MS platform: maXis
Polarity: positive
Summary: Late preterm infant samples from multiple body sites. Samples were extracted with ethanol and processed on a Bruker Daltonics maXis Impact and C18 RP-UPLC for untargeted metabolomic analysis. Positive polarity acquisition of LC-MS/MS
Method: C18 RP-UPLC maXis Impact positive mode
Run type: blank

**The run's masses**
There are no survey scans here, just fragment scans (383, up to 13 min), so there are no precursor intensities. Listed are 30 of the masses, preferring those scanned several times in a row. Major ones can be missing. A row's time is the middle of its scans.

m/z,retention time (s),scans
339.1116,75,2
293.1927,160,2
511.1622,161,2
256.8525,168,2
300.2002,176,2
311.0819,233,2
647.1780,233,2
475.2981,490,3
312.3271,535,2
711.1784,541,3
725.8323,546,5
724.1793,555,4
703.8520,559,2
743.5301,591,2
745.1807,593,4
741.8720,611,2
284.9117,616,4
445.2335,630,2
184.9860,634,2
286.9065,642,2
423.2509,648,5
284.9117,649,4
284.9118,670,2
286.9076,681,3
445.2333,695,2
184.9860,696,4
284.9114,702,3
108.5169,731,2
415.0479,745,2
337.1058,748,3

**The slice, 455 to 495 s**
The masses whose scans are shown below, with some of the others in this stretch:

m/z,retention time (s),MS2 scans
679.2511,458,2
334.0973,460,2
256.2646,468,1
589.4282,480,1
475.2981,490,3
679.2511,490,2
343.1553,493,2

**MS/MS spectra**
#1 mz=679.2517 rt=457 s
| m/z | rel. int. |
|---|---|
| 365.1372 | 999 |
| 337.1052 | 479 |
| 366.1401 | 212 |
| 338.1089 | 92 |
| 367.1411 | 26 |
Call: Ranked ion formulas (unconfirmed): C40H39O10+, score 0.21.

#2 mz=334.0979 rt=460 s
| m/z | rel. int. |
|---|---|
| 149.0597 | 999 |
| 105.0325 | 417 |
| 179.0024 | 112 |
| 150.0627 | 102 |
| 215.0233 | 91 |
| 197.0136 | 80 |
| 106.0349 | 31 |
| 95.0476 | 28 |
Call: No confident match or formula.

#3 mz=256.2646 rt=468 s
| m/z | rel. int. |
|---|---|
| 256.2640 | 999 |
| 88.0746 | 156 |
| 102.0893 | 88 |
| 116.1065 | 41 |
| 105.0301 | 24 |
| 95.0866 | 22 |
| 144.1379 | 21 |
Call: Likely Palmitamide, CCCCCCCCCCCCCCCC(N)=O or a close isomer (C16H33NO, [M+H]+). Estimated probability 0.76. Likely class: Fatty Acyls.

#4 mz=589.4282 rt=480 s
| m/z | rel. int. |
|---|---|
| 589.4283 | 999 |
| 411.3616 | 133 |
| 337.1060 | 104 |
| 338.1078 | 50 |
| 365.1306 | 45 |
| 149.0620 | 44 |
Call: Tentative composition C30H62NaO9+. This ion alone may not settle the call.

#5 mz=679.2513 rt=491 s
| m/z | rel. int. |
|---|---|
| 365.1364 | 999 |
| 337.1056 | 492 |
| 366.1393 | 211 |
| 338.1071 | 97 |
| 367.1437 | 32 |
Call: Ranked ion formulas (unconfirmed): C40H39O10+, score 0.13.

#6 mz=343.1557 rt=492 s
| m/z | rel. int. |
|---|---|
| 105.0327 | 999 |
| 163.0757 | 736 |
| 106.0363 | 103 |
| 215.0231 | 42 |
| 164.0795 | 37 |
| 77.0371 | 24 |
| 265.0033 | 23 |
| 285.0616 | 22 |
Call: Assigned ions: 163.0757 C10H11O2+, 105.0327 C7H5O+. Tentatively Di(propylene glycol) dibenzoate, CC(COCC(C)OC(=O)c1ccccc1)OC(=O)c1ccccc1 (C20H22O5, [M+H]+). Estimated probability 0.60. Likely class: Benzene and substituted derivatives.
Structure candidates for C20H22O5 [M+H]+, most likely first:
- Di(propylene glycol) dibenzoate, CC(COCC(C)OC(=O)c1ccccc1)OC(=O)c1ccccc1, p=0.60
- 2-(2-benzoyloxypropoxy)propyl benzoate, CC(COC(=O)c1ccccc1)OCC(C)OC(=O)c1ccccc1, p=0.11
- 3-(3-benzoyloxypropoxy)propyl benzoate, O=C(OCCCOCCCOC(=O)c1ccccc1)c1ccccc1, p=0.10
- 2-(1-benzoyloxypropan-2-yloxy)propyl benzoate, CC(COC(=O)c1ccccc1)OC(C)COC(=O)c1ccccc1, p=0.09
- other, p=0.10

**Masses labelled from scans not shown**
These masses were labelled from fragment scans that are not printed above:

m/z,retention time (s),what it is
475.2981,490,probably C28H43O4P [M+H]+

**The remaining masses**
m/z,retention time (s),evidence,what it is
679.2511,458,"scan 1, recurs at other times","unknown (perhaps background, or a peak's tail)"
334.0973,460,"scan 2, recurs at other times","unknown (perhaps background, or a peak's tail)"
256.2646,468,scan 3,"likely Palmitamide or an isomer, C16H33NO [M+H]+, usually a lab contaminant"
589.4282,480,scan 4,tentatively C30H62NaO9+
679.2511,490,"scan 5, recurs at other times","unknown (perhaps background, or a peak's tail)"
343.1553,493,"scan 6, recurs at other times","tentatively Di(propylene glycol) dibenzoate, C20H22O5 [M+H]+, usually a lab contaminant (perhaps background, or a peak's tail)"